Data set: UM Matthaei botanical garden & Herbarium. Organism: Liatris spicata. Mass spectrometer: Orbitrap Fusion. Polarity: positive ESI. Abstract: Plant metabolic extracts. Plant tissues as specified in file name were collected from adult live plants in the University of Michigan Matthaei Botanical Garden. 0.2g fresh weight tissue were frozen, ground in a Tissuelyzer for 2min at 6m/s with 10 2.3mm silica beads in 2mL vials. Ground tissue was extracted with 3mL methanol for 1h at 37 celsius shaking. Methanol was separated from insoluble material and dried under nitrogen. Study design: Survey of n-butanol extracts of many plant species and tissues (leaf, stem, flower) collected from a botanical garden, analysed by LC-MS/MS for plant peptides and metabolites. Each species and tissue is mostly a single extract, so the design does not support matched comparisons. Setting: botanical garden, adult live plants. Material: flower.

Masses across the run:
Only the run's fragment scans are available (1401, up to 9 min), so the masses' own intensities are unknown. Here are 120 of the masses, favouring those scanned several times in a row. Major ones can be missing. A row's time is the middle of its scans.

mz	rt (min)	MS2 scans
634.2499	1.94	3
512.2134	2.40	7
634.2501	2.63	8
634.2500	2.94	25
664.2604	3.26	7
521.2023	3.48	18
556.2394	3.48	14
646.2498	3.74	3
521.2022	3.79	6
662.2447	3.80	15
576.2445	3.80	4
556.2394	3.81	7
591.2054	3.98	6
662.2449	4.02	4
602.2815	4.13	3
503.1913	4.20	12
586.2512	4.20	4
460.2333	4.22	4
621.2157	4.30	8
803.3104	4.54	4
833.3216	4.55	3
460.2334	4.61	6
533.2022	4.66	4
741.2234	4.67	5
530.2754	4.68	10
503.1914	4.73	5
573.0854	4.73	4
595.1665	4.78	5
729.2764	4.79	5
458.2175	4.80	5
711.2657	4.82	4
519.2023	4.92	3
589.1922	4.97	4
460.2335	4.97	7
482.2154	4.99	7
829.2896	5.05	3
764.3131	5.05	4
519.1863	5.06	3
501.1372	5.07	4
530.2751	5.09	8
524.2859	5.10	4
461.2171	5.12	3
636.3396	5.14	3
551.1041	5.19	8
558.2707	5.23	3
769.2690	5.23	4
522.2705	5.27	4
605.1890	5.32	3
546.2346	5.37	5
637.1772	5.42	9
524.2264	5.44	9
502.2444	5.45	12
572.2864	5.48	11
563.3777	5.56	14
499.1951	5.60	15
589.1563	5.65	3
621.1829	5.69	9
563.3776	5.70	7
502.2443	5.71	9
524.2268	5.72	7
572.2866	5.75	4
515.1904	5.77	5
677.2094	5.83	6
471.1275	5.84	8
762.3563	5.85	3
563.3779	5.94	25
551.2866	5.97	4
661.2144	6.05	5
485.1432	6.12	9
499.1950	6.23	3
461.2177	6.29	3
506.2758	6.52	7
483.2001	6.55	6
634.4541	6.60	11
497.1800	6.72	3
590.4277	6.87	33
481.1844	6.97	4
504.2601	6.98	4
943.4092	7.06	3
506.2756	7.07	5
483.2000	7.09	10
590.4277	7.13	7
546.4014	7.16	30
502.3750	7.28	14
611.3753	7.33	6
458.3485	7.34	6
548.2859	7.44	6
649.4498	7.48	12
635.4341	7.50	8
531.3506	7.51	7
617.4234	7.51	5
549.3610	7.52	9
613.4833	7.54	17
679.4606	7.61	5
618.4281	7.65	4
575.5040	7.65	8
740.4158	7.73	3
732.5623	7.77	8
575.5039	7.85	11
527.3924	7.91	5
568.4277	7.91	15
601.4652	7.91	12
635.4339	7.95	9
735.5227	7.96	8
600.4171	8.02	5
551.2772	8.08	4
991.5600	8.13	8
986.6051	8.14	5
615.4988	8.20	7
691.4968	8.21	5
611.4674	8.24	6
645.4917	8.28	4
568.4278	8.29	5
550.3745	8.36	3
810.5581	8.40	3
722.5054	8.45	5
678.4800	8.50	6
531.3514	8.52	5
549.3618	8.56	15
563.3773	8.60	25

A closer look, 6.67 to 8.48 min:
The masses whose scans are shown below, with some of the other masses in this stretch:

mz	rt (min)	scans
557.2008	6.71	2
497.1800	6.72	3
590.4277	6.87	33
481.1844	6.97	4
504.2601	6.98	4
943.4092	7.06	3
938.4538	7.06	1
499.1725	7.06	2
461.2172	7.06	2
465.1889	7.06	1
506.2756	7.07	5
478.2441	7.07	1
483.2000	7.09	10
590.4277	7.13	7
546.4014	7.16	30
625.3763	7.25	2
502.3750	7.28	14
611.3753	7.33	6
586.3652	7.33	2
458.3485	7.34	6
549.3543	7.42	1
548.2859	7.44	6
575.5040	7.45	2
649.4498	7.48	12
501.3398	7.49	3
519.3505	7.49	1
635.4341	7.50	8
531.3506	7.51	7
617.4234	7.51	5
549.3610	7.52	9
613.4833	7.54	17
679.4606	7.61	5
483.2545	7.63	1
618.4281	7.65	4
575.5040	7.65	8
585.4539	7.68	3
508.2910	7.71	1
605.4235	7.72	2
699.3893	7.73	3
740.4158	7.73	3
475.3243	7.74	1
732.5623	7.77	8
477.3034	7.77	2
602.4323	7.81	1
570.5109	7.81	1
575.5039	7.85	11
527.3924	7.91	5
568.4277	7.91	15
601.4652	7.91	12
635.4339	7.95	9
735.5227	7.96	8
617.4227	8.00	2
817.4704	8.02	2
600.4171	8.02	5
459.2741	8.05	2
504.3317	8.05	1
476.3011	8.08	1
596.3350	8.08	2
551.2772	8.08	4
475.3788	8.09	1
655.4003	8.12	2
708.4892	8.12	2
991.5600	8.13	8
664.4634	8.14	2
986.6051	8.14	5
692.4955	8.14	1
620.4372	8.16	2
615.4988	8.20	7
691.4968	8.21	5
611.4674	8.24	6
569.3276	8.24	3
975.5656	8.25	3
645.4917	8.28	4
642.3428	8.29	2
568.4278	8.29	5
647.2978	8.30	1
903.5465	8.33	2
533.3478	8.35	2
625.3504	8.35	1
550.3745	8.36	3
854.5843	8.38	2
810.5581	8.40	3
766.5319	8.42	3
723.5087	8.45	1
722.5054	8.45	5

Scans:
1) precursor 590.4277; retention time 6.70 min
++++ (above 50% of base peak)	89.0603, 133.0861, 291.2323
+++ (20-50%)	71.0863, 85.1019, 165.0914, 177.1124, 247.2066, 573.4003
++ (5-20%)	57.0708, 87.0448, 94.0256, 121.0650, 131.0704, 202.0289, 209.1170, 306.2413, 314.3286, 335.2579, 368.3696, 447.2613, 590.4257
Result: Tentatively CCCCCCCCCc1ccc(OCCOCCOCCOCCOCCOCCOCCOCCO)cc1 or a related isomer (C31H56O9, [M+NH4]+). (p = 0.53). Class: Phenol ethers.
Structure candidates for C31H56O9 [M+NH4]+, most likely first:
CCCCCCCCCc1ccc(OCCOCCOCCOCCOCCOCCOCCOCCO)cc1: 42%
CCCCCCC(C)(C)c1ccc(OCCOCCOCCOCCOCCOCCOCCOCCO)cc1: 7%
CCC(C)CCC(CC)c1ccc(OCCOCCOCCOCCOCCOCCOCCOCCO)cc1: 3%
none of these: 48%
Peak assignments:
m/z 590.4257 C31H60NO9+ (precursor)
m/z 573.4003 C31H57O9+ (loss of NH3)
m/z 447.2613 C22H39O9+
m/z 291.2323 C19H31O2+
m/z 247.2066 C17H27O+
m/z 209.1170 C12H17O3+
m/z 165.0914 C10H13O2+
m/z 131.0704 C6H11O3+
m/z 121.0650 C8H9O+
m/z 87.0448 C4H7O2+
m/z 85.1019 C6H13+
m/z 71.0863 C5H11+
m/z 57.0708 C4H9+

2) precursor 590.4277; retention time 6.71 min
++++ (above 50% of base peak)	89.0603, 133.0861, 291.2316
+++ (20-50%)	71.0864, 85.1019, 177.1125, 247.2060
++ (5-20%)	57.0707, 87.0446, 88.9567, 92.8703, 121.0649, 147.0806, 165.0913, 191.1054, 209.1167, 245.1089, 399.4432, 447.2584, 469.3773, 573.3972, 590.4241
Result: Tentatively CCCCCCCCCc1ccc(OCCOCCOCCOCCOCCOCCOCCOCCO)cc1 or a related isomer (C31H56O9, [M+NH4]+). (p = 0.53). Class: Phenol ethers.
Structure candidates for C31H56O9 [M+NH4]+, most likely first:
CCCCCCCCCc1ccc(OCCOCCOCCOCCOCCOCCOCCOCCO)cc1: 42%
CCCCCCC(C)(C)c1ccc(OCCOCCOCCOCCOCCOCCOCCOCCO)cc1: 7%
CCC(C)CCC(CC)c1ccc(OCCOCCOCCOCCOCCOCCOCCOCCO)cc1: 3%
none of these: 48%
Peak assignments:
m/z 590.4241 C31H60NO9+ (precursor)
m/z 447.2584 C22H39O9+
m/z 291.2316 C19H31O2+
m/z 247.2060 C17H27O+
m/z 209.1167 C12H17O3+
m/z 165.0913 C10H13O2+
m/z 147.0806 C10H11O+
m/z 121.0649 C8H9O+
m/z 87.0446 C4H7O2+
m/z 85.1019 C6H13+
m/z 71.0864 C5H11+
m/z 57.0707 C4H9+

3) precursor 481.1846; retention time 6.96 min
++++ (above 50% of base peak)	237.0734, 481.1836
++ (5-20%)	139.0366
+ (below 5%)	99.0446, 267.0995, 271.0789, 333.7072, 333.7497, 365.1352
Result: Likely formula C25H30O8 ([M+Na]+, ion C25H30NaO8+). (p = 0.98). Class: Prenol lipids.
Structure candidates for C25H30O8 [M+Na]+, most likely first:
C=C1C(=O)OC2C1C(OC(=O)C(=CC)COC(=O)C(=CC)CO)CC(=C)C1C(O)C=C(C)C21: 13%
C=C1C(=O)OC2C1C(OC(=O)C(=CC)COC(=O)C(=CC)CO)CC1(CO1)C1CC=C(C)C21 (in silico): 3%
none of these: 84%
Peak assignments:
m/z 481.1836 C25H30NaO8+ (precursor)
m/z 237.0734 C10H14NaO5+
m/z 139.0366 C5H8NaO3+

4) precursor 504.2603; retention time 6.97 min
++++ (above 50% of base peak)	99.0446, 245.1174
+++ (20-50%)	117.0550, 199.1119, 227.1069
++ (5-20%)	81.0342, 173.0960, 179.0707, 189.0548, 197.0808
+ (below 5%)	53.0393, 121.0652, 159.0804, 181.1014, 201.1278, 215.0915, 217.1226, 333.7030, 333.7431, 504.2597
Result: Tentative composition C27H38NO8+. (p = 0.51).
Peak assignments:
m/z 504.2597 C27H38NO8+ (precursor)
m/z 245.1174 C15H17O3+
m/z 227.1069 C15H15O2+
m/z 217.1226 C14H17O2+
m/z 199.1119 C14H15O+
m/z 197.0808 C10H13O4+
m/z 189.0548 C11H9O3+
m/z 179.0707 C10H11O3+
m/z 173.0960 C12H13O+
m/z 117.0550 C5H9O3+
m/z 99.0446 C5H7O2+
m/z 81.0342 C5H5O+

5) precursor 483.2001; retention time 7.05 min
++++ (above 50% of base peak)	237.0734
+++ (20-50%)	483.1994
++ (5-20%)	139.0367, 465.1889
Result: Likely formula C25H32O8 ([M+Na]+, ion C25H32NaO8+). (p = 0.98). Class: Prenol lipids.
Structure candidates for C25H32O8 [M+Na]+, most likely first:
C=C1C(=O)OC2C=C(C)C(O)CC=C(C)CC(OC(=O)C(=CC)COC(=O)C(=CC)CO)C12: 6%
C=C1C(=O)OC2C1C(OC(=O)C(=CC)COC(=O)C(=CC)CO)CC(C)(O)C1CC=C(C)C21 (in silico): 5%
none of these: 89%
Peak assignments:
m/z 483.1994 C25H32NaO8+ (precursor)
m/z 465.1889 C25H30NaO7+ (loss of H2O)
m/z 237.0734 C10H14NaO5+
m/z 139.0367 C5H8NaO3+

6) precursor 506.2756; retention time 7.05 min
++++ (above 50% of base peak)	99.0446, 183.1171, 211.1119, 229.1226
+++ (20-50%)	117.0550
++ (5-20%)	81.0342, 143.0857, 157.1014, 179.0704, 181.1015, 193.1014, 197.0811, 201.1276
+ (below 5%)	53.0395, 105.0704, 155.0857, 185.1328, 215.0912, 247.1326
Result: Likely formula C27H36O8 ([M+NH4]+, ion C27H40NO8+). (p = 0.98).
Peak assignments:
m/z 229.1226 C15H17O2+
m/z 215.0912 C10H15O5+
m/z 211.1119 C15H15O+
m/z 201.1276 C14H17O+
m/z 197.0811 C10H13O4+
m/z 193.1014 C15H13+
m/z 185.1328 C14H17+
m/z 183.1171 C14H15+
m/z 181.1015 C14H13+
m/z 179.0704 C10H11O3+
m/z 157.1014 C12H13+
m/z 143.0857 C11H11+
m/z 117.0550 C5H9O3+
m/z 99.0446 C5H7O2+
m/z 81.0342 C5H5O+

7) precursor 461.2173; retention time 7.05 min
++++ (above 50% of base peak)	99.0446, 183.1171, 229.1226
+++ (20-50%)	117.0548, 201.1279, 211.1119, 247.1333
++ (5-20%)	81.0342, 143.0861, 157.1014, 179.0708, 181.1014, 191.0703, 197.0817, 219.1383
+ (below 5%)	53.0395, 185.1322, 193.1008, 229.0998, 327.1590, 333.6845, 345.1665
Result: Elutes with scan 5, and the two masses fit one molecule, C25H32O8, as [M+Na]+ there and [M+H]+ here. So this ion is probably C25H33O8+.
Peak assignments:
m/z 247.1333 C15H19O3+
m/z 229.1226 C15H17O2+
m/z 219.1383 C14H19O2+
m/z 211.1119 C15H15O+
m/z 201.1279 C14H17O+
m/z 197.0817 C10H13O4+
m/z 193.1008 C15H13+
m/z 191.0703 C11H11O3+
m/z 185.1322 C14H17+
m/z 183.1171 C14H15+
m/z 181.1014 C14H13+
m/z 157.1014 C12H13+
m/z 143.0861 C11H11+
m/z 99.0446 C5H7O2+
m/z 81.0342 C5H5O+
m/z 53.0395 C4H5+

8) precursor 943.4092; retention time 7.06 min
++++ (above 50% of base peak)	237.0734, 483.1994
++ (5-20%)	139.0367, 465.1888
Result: Elutes with scan 5, and together they fit one molecule, C25H32O8, as [M+Na]+ there and [2M+Na]+ here. The ion is then C50H64NaO16+.
Peak assignments:
m/z 237.0734 C10H14NaO5+
m/z 139.0367 C5H8NaO3+

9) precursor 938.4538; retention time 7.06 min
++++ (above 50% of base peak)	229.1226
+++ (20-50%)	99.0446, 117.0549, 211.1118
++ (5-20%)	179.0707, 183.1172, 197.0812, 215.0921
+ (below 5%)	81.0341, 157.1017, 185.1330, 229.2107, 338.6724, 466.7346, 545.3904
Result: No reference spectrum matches. No formula scored well. Small ions: 117.0549 C5H9O3+, 99.0446 C5H7O2+.

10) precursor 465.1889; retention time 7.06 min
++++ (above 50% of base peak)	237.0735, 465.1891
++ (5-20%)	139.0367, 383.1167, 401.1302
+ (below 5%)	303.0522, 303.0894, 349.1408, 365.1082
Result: Ion formula C25H30NaO7+; adduct and structure open. Another ion of the same compound would help confirm this. (p = 0.96).
Peak assignments:
m/z 465.1891 C25H30NaO7+ (precursor)
m/z 237.0735 C10H14NaO5+
m/z 139.0367 C5H8NaO3+

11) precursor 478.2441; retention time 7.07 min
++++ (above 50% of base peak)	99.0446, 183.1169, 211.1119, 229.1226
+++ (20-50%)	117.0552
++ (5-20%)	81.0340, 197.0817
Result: Appears at about the same time as scan 5, and the two masses fit one molecule, C25H32O8, as [M+Na]+ there and [M+NH4]+ here. The ion is then C25H36NO8+.
Structure candidates for C25H32O8 [M+NH4]+, most likely first:
C=C1C(=O)OC2C=C(C)C(O)CC=C(C)CC(OC(=O)C(=CC)COC(=O)C(=CC)CO)C12: 14%
none of these: 86%
Peak assignments:
m/z 229.1226 C15H17O2+
m/z 211.1119 C15H15O+
m/z 197.0817 C10H13O4+
m/z 183.1169 C14H15+
m/z 117.0552 C5H9O3+
m/z 99.0446 C5H7O2+
m/z 81.0340 C5H5O+

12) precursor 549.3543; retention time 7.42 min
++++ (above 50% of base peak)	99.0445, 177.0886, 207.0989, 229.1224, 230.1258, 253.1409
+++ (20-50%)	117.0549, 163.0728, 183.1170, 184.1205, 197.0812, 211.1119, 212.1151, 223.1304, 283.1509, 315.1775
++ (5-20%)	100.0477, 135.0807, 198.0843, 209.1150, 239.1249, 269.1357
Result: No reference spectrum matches. No formula scored well. Small ions: 135.0807 C9H11O+, 117.0549 C5H9O3+, 99.0445 C5H7O2+.

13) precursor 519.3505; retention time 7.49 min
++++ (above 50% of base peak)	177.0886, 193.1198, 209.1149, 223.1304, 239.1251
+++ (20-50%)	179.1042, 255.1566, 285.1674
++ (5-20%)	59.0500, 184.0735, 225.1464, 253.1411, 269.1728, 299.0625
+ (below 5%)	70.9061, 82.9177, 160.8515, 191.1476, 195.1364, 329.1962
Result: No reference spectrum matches. No formula scored well. Small ions: 59.0500 C3H7O+.

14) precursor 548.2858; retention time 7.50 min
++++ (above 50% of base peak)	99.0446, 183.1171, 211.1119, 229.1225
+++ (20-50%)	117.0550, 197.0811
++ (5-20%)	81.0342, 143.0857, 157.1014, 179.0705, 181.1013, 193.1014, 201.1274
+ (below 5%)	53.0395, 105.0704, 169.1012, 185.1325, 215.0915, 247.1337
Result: Likely formula C29H38O9 ([M+NH4]+, ion C29H42NO9+). (p = 0.99). Class: Prenol lipids.
Peak assignments:
m/z 229.1225 C15H17O2+
m/z 215.0915 C10H15O5+
m/z 211.1119 C15H15O+
m/z 201.1274 C14H17O+
m/z 197.0811 C10H13O4+
m/z 193.1014 C15H13+
m/z 183.1171 C14H15+
m/z 181.1013 C14H13+
m/z 179.0705 C10H11O3+
m/z 157.1014 C12H13+
m/z 143.0857 C11H11+
m/z 117.0550 C5H9O3+
m/z 99.0446 C5H7O2+
m/z 81.0342 C5H5O+

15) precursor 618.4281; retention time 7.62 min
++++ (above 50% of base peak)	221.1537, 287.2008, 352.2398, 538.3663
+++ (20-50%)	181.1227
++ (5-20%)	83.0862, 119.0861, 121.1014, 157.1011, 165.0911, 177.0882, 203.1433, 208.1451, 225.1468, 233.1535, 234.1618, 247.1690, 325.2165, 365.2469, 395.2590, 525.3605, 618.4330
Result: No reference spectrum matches. No formula scored well. Small ions: 157.1011 C12H13+, 121.1014 C9H13+, 119.0861 C9H11+, 83.0862 C6H11+.

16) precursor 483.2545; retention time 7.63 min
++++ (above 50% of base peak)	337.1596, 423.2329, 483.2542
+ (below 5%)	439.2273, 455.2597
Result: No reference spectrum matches. Candidate ion formulas, none certain: C20H39N2O11+ 0.39; C32H35O4+ 0.18. Losses from the precursor: C2H4O2 to 423.2329.

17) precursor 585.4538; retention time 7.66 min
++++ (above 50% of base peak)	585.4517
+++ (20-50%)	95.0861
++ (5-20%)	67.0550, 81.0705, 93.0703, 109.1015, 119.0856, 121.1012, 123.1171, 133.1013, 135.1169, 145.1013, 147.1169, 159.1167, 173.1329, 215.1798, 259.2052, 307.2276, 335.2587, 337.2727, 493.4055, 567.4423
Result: Tentative composition C37H61O5+.
Peak assignments:
m/z 585.4517 C37H61O5+ (precursor)
m/z 567.4423 C37H59O4+ (loss of H2O)
m/z 493.4055 C34H53O2+ (loss of C3H8O3)
m/z 337.2727 C21H37O3+
m/z 335.2587 C21H35O3+
m/z 307.2276 C19H31O3+
m/z 259.2052 C18H27O+
m/z 215.1798 C16H23+
m/z 173.1329 C13H17+
m/z 159.1167 C12H15+
m/z 147.1169 C11H15+
m/z 145.1013 C11H13+
m/z 135.1169 C10H15+
m/z 133.1013 C10H13+
m/z 123.1171 C9H15+
m/z 121.1012 C9H13+
m/z 119.0856 C9H11+
m/z 109.1015 C8H13+
m/z 95.0861 C7H11+
m/z 93.0703 C7H9+
m/z 81.0705 C6H9+
m/z 67.0550 C5H7+

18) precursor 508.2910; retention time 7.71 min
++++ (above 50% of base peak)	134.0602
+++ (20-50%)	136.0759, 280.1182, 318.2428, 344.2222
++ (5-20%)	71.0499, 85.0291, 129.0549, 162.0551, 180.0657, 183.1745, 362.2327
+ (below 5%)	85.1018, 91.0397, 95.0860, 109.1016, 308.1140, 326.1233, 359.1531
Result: Likely formula C27H41NO8 ([M+H]+, ion C27H42NO8+). (p = 0.93).
Structure candidates for C27H41NO8 [M+H]+, most likely first:
CCCCCCCCCCCC(=O)NC(=Cc1ccc(OC2OC(C)C(O)C(O)C2O)cc1)C(=O)O (in silico): 19%
none of these: 81%
Peak assignments:
m/z 362.2327 C21H32NO4+
m/z 344.2222 C21H30NO3+
m/z 318.2428 C20H32NO2+
m/z 280.1182 C14H18NO5+
m/z 183.1745 C12H23O+
m/z 180.0657 C9H10NO3+
m/z 162.0551 C9H8NO2+
m/z 136.0759 C8H10NO+
m/z 134.0602 C8H8NO+
m/z 129.0549 C6H9O3+
m/z 95.0860 C7H11+
m/z 85.0291 C4H5O2+
m/z 71.0499 C4H7O+

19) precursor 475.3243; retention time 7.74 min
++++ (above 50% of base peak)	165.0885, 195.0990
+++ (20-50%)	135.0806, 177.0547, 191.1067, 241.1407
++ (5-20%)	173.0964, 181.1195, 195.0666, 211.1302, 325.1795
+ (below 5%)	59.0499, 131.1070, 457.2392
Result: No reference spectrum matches. No formula scored well. Small ions: 135.0806 C9H11O+.

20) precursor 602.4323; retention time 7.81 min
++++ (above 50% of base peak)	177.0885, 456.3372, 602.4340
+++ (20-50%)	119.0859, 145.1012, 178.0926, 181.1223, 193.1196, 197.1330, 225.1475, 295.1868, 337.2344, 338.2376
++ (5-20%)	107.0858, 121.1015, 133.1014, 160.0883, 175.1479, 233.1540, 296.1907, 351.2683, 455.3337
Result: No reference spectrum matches. No formula scored well. Small ions: 145.1012 C11H13+, 133.1014 C10H13+, 121.1015 C9H13+, 119.0859 C9H11+, 107.0858 C8H11+.

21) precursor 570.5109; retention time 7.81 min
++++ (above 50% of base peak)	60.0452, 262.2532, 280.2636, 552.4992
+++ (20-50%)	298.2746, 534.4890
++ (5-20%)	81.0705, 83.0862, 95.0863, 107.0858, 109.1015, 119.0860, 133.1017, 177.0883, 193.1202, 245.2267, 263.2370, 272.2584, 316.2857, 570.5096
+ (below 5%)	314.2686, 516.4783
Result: Ion formula C34H68NO5+; adduct and structure open. (p = 1.00).
Peak assignments:
m/z 570.5096 C34H68NO5+ (precursor)
m/z 552.4992 C34H66NO4+ (loss of H2O)
m/z 534.4890 C34H64NO3+ (loss of 2 H2O)
m/z 516.4783 C34H62NO2+ (loss of 3 H2O)
m/z 316.2857 C18H38NO3+
m/z 314.2686 C18H36NO3+
m/z 298.2746 C18H36NO2+
m/z 280.2636 C18H34NO+
m/z 272.2584 C16H34NO2+
m/z 263.2370 C18H31O+
m/z 262.2532 C18H32N+
m/z 245.2267 C18H29+
m/z 133.1017 C10H13+
m/z 119.0860 C9H11+
m/z 109.1015 C8H13+
m/z 107.0858 C8H11+
m/z 95.0863 C7H11+
m/z 83.0862 C6H11+
m/z 81.0705 C6H9+
m/z 60.0452 C2H6NO+

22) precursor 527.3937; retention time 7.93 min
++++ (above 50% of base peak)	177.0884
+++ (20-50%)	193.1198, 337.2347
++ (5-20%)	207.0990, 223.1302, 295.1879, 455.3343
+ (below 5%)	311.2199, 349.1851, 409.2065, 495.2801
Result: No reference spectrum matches. Candidate ion formulas, none certain: C28H56NaO7+ 0.12.

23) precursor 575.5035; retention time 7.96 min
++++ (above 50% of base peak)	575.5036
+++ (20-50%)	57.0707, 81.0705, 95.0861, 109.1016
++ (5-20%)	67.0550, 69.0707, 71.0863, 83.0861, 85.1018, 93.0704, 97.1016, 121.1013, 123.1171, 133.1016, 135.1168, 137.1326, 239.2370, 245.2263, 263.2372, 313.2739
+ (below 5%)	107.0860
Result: Ion formula C37H67O4+; adduct and structure open. (p = 1.00). Class: Glycerolipids.
Peak assignments:
m/z 575.5036 C37H67O4+ (precursor)
m/z 313.2739 C19H37O3+
m/z 263.2372 C18H31O+
m/z 245.2263 C18H29+
m/z 239.2370 C16H31O+
m/z 137.1326 C10H17+
m/z 135.1168 C10H15+
m/z 133.1016 C10H13+
m/z 123.1171 C9H15+
m/z 121.1013 C9H13+
m/z 109.1016 C8H13+
m/z 107.0860 C8H11+
m/z 97.1016 C7H13+
m/z 95.0861 C7H11+
m/z 93.0704 C7H9+
m/z 85.1018 C6H13+
m/z 83.0861 C6H11+
m/z 81.0705 C6H9+
m/z 71.0863 C5H11+
m/z 69.0707 C5H9+
m/z 67.0550 C5H7+
m/z 57.0707 C4H9+

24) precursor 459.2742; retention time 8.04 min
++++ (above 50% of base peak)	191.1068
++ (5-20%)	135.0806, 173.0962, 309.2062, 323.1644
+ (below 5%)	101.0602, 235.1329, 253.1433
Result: [M+H]+ of C27H38O6, probably CCCCOCCOCC(O)COc1ccc(C(C)(C)c2ccc(OCC3CO3)cc2)cc1. (p = 0.71). Class: Benzene and substituted derivatives.
Structure candidates for C27H38O6 [M+H]+, most likely first:
CCCCOCCOCC(O)COc1ccc(C(C)(C)c2ccc(OCC3CO3)cc2)cc1: 71%
none of these: 29%
Peak assignments:
m/z 309.2062 C18H29O4+ from *C(C)(C)c1ccc(OCC(O)COCCOCCCC)cc1
m/z 191.1068 C12H15O2+ from *C(C)(C)c1ccc(OCC2CO2)cc1
m/z 173.0962 C12H13O+
m/z 135.0806 C9H11O+

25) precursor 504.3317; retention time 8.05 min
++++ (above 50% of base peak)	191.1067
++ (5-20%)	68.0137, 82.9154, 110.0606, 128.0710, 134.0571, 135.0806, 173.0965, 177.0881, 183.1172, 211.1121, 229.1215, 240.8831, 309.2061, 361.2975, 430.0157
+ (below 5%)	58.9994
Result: Likely formula C29H42O6 ([M+NH4]+, ion C29H46NO6+). (p = 0.91). Class: Benzene and substituted derivatives.
Peak assignments:
m/z 309.2061 C18H29O4+
m/z 229.1215 C15H17O2+
m/z 211.1121 C15H15O+
m/z 191.1067 C12H15O2+
m/z 183.1172 C14H15+
m/z 173.0965 C12H13O+
m/z 135.0806 C9H11O+

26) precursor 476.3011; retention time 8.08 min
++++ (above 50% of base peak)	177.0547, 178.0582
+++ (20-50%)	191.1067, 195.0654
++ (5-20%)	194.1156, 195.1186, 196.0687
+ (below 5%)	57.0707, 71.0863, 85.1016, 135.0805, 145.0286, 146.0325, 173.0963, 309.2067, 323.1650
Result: Elutes with scan 24, and together they fit one molecule, C27H38O6, as [M+H]+ there and [M+NH4]+ here. So this ion is probably C27H42NO6+.
Peak assignments:
m/z 195.0654 C10H11O4+
m/z 191.1067 C12H15O2+
m/z 177.0547 C10H9O3+
m/z 173.0963 C12H13O+
m/z 145.0286 C9H5O2+
m/z 57.0707 C4H9+

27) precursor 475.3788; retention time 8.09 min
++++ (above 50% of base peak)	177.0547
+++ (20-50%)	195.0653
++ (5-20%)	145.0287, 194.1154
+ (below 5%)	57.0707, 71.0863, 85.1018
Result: Tentatively icosyl (E)-3-(4-hydroxy-3-methoxyphenyl)prop-2-enoate, CCCCCCCCCCCCCCCCCCCCOC(=O)C=Cc1ccc(O)c(OC)c1 or a related isomer (C30H50O4, [M+H]+). (p = 0.65). Class: Cinnamic acids and derivatives.
Peak assignments:
m/z 195.0653 C10H11O4+
m/z 177.0547 C10H9O3+
m/z 145.0287 C9H5O2+

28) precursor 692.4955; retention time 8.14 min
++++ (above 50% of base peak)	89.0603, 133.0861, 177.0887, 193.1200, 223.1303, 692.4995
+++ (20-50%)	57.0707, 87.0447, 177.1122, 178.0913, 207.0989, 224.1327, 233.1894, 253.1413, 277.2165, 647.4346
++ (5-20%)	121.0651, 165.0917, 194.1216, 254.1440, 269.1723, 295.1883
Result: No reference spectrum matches. No formula scored well. Small ions: 165.0917 C10H13O2+, 133.0861 C6H13O3+, 121.0651 C8H9O+, 89.0603 C4H9O2+, 87.0447 C4H7O2+, 57.0707 C4H9+.

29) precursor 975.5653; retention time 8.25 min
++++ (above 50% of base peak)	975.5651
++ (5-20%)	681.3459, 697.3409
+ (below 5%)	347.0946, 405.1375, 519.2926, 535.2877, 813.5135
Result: Tentative composition C43H90N2NaO16P2+. Another ion of the same compound would help confirm this. (p = 0.61).
Peak assignments:
m/z 975.5651 C43H90N2NaO16P2+ (precursor)
m/z 813.5135 C37H80N2NaO11P2+

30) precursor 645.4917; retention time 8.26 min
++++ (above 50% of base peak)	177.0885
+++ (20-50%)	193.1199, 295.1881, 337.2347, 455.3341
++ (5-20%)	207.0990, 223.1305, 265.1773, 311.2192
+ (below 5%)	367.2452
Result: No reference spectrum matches. Candidate ion formulas, none certain: C34H70NaO9+ 0.11.

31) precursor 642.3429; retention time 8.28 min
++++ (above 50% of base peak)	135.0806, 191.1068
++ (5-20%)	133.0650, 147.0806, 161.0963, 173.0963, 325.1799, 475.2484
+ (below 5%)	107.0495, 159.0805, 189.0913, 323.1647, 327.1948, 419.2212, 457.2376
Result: [M+NH4]+ of C39H44O7, probably CC(C)(c1ccc(OCC(O)COc2ccc(C(C)(C)c3ccc(OCC4CO4)cc3)cc2)cc1)c1ccc(OCC2CO2)cc1. (p = 0.70). Class: Benzene and substituted derivatives.
Structure candidates for C39H44O7 [M+NH4]+, most likely first:
CC(C)(c1ccc(OCC(O)COc2ccc(C(C)(C)c3ccc(OCC4CO4)cc3)cc2)cc1)c1ccc(OCC2CO2)cc1: 70%
none of these: 30%
Peak assignments:
m/z 475.2484 C30H35O5+
m/z 325.1799 C21H25O3+
m/z 191.1068 C12H15O2+ from *C(C)(C)c1ccc(OCC2CO2)cc1
m/z 173.0963 C12H13O+
m/z 161.0963 C11H13O+
m/z 147.0806 C10H11O+
m/z 135.0806 C9H11O+
m/z 133.0650 C9H9O+

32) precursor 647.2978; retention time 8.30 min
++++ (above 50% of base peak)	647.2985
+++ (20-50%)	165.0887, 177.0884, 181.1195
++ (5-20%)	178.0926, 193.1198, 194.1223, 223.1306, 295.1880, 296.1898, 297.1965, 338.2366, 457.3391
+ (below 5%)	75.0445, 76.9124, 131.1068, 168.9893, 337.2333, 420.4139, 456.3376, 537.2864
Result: Elutes with scan 31, and together they fit one molecule, C39H44O7, as [M+NH4]+ there and [M+Na]+ here. [M+Na]+ of C39H44O7; best candidate, uncertain: CC(C)(c1ccc(OCC(O)COc2ccc(C(C)(C)c3ccc(OCC4CO4)cc3)cc2)cc1)c1ccc(OCC2CO2)cc1. (p = 0.64). Class: Benzene and substituted derivatives. Another ion of the same compound would help confirm this.
Peak assignments:
m/z 647.2985 C39H44NaO7+ (precursor)
m/z 537.2864 C32H41O7+
m/z 295.1880 C15H28NaO4+
m/z 223.1306 C11H20NaO3+
m/z 193.1198 C10H18NaO2+
m/z 181.1195 C9H18NaO2+
m/z 177.0884 C9H14NaO2+
m/z 165.0887 C8H14NaO2+
m/z 131.1068 C7H15O2+
m/z 75.0445 C3H7O2+

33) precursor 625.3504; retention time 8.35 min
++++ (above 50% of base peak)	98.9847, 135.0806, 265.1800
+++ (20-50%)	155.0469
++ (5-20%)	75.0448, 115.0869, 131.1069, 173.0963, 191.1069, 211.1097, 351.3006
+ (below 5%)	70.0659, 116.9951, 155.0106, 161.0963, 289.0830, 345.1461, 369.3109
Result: Likely formula C33H53O9P ([M+H]+, ion C33H54O9P+). (p = 0.72).
Peak assignments:
m/z 265.1800 C16H25O3+
m/z 211.1097 C8H20O4P+
m/z 191.1069 C12H15O2+
m/z 173.0963 C12H13O+
m/z 155.0469 C4H12O4P+
m/z 135.0806 C9H11O+
m/z 131.1069 C7H15O2+
m/z 98.9847 H4O4P+
m/z 75.0448 C3H7O2+

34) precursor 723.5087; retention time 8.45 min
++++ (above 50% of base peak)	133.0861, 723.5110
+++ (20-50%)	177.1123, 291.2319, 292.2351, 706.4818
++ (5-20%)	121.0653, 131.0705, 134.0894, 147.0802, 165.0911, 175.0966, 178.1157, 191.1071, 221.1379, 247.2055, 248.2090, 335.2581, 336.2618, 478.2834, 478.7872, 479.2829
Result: Tentatively CCCCCCCCCc1ccc(OCCOCCOCCOCCOCCOCCOCCOCCOCCOCCOCCO)cc1 or a related isomer (C37H68O12, [M+NH4]+). (p = 0.52) Class: Phenol ethers. The selected precursor is its M+1 isotope peak.

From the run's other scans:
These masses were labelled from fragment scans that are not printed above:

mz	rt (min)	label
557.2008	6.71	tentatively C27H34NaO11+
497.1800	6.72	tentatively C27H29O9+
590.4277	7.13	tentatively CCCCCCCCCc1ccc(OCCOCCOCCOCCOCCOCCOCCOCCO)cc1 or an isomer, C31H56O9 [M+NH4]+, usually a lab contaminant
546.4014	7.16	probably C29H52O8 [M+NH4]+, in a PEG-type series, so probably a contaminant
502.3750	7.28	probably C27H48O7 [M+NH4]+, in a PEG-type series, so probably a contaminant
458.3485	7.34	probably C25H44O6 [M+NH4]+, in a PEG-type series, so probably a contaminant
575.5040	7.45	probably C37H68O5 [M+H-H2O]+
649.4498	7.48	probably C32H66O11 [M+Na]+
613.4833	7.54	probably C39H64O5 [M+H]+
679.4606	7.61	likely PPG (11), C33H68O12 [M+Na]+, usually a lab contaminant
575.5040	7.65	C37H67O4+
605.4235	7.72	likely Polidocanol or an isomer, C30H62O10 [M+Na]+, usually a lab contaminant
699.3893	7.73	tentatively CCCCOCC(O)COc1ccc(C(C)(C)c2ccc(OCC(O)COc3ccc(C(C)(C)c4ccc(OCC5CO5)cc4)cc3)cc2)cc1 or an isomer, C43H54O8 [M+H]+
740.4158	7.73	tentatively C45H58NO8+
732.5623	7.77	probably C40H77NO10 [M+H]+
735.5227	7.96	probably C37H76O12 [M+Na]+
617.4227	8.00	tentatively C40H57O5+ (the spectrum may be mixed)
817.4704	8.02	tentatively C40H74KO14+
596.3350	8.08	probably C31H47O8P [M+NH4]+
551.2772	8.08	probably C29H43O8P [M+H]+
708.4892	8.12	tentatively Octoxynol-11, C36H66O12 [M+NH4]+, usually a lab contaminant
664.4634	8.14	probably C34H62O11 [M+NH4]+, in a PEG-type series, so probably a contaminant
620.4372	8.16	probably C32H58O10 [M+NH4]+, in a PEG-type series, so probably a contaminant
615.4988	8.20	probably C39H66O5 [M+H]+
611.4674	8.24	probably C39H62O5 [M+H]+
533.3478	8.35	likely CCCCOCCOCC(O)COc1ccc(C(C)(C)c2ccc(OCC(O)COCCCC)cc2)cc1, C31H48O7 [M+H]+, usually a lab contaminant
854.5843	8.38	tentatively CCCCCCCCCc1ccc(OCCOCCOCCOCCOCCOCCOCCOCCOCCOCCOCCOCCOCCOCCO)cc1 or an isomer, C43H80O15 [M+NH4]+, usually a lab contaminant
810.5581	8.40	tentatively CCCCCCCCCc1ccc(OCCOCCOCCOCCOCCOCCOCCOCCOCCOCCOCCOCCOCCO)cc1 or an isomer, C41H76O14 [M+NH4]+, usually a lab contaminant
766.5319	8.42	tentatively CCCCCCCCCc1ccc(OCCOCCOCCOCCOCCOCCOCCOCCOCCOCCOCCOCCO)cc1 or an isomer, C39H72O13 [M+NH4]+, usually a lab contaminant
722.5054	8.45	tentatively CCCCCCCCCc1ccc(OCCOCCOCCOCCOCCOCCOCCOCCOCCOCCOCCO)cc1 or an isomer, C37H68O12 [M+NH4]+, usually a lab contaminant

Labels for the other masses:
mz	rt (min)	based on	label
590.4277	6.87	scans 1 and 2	tentatively CCCCCCCCCc1ccc(OCCOCCOCCOCCOCCOCCOCCOCCO)cc1 or an isomer, C31H56O9 [M+NH4]+, usually a lab contaminant
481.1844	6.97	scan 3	probably C25H30O8 [M+Na]+
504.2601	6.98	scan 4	tentatively C27H38NO8+
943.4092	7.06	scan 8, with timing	probably [2M+Na]+ of the molecule that gives 478.2441 (C25H32O8)
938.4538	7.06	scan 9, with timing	probably [2M+NH4]+ of the molecule that gives 478.2441 (C25H32O8)
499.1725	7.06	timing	probably [M+K]+ of the molecule that gives 478.2441 (C25H32O8)
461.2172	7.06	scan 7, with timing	probably [M+H]+ of the molecule that gives 478.2441 (C25H32O8)
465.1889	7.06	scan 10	probably C25H30NaO7+
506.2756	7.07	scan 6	probably C27H36O8 [M+NH4]+
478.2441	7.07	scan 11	probably C25H32O8 [M+NH4]+
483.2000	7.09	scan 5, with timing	probably [M+Na]+ of the molecule that gives 478.2441 (C25H32O8)
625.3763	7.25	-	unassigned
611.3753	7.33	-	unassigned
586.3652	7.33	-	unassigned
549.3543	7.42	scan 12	unassigned
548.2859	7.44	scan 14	probably C29H38O9 [M+NH4]+
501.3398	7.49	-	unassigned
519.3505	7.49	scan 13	unassigned
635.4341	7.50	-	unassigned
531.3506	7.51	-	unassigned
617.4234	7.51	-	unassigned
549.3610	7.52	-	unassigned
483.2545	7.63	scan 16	unassigned
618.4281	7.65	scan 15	unassigned
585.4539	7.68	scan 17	tentatively C37H61O5+
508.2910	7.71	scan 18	probably C27H41NO8 [M+H]+
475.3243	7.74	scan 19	unassigned
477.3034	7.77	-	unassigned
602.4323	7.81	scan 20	unassigned
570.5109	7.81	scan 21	C34H68NO5+
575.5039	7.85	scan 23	C37H67O4+
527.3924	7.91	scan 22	unassigned
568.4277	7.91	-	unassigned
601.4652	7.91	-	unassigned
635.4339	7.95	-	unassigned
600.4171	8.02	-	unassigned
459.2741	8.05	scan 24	likely CCCCOCCOCC(O)COc1ccc(C(C)(C)c2ccc(OCC3CO3)cc2)cc1, C27H38O6 [M+H]+, usually a lab contaminant
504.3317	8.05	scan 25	probably C29H42O6 [M+NH4]+
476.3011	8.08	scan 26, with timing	probably [M+NH4]+ of the molecule that gives 459.2741 (C27H38O6), usually a lab contaminant
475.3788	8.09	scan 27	tentatively icosyl (E)-3-(4-hydroxy-3-methoxyphenyl)prop-2-enoate or an isomer, C30H50O4 [M+H]+
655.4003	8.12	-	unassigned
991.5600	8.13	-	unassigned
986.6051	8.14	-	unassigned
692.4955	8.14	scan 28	unassigned
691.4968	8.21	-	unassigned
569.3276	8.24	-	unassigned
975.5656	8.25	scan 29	tentatively C43H90N2NaO16P2+
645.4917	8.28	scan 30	unassigned
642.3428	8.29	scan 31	likely CC(C)(c1ccc(OCC(O)COc2ccc(C(C)(C)c3ccc(OCC4CO4)cc3)cc2)cc1)c1ccc(OCC2CO2)cc1, C39H44O7 [M+NH4]+, usually a lab contaminant
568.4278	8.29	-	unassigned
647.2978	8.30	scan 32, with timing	probably [M+Na]+ of the molecule that gives 642.3428 (C39H44O7), usually a lab contaminant
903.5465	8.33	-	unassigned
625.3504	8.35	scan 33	probably C33H53O9P [M+H]+
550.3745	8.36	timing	probably [M+NH4]+ of the molecule that gives 533.3478 (C31H48O7), usually a lab contaminant
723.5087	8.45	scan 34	perhaps an isotope peak of C37H72NO12+

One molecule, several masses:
- At 7.07 min, 6 masses probably come from one molecule, C25H32O8: 478.2441 [M+NH4]+, 461.2172 [M+H]+, 483.2000 [M+Na]+, 499.1725 [M+K]+, 943.4092 [2M+Na]+ and 938.4538 [2M+NH4]+.
- At 8.05 min, 2 masses probably come from one molecule, likely CCCCOCCOCC(O)COc1ccc(C(C)(C)c2ccc(OCC3CO3)cc2)cc1 (C27H38O6), usually a lab contaminant: 459.2741 [M+H]+ and 476.3011 [M+NH4]+.
- At 8.29 min, 2 masses probably come from one molecule, likely CC(C)(c1ccc(OCC(O)COc2ccc(C(C)(C)c3ccc(OCC4CO4)cc3)cc2)cc1)c1ccc(OCC2CO2)cc1 (C39H44O7), usually a lab contaminant: 642.3428 [M+NH4]+ and 647.2978 [M+Na]+.
- At 8.35 min, 2 masses probably come from one molecule, likely CCCCOCCOCC(O)COc1ccc(C(C)(C)c2ccc(OCC(O)COCCCC)cc2)cc1 (C31H48O7), usually a lab contaminant: 533.3478 [M+H]+ and 550.3745 [M+NH4]+.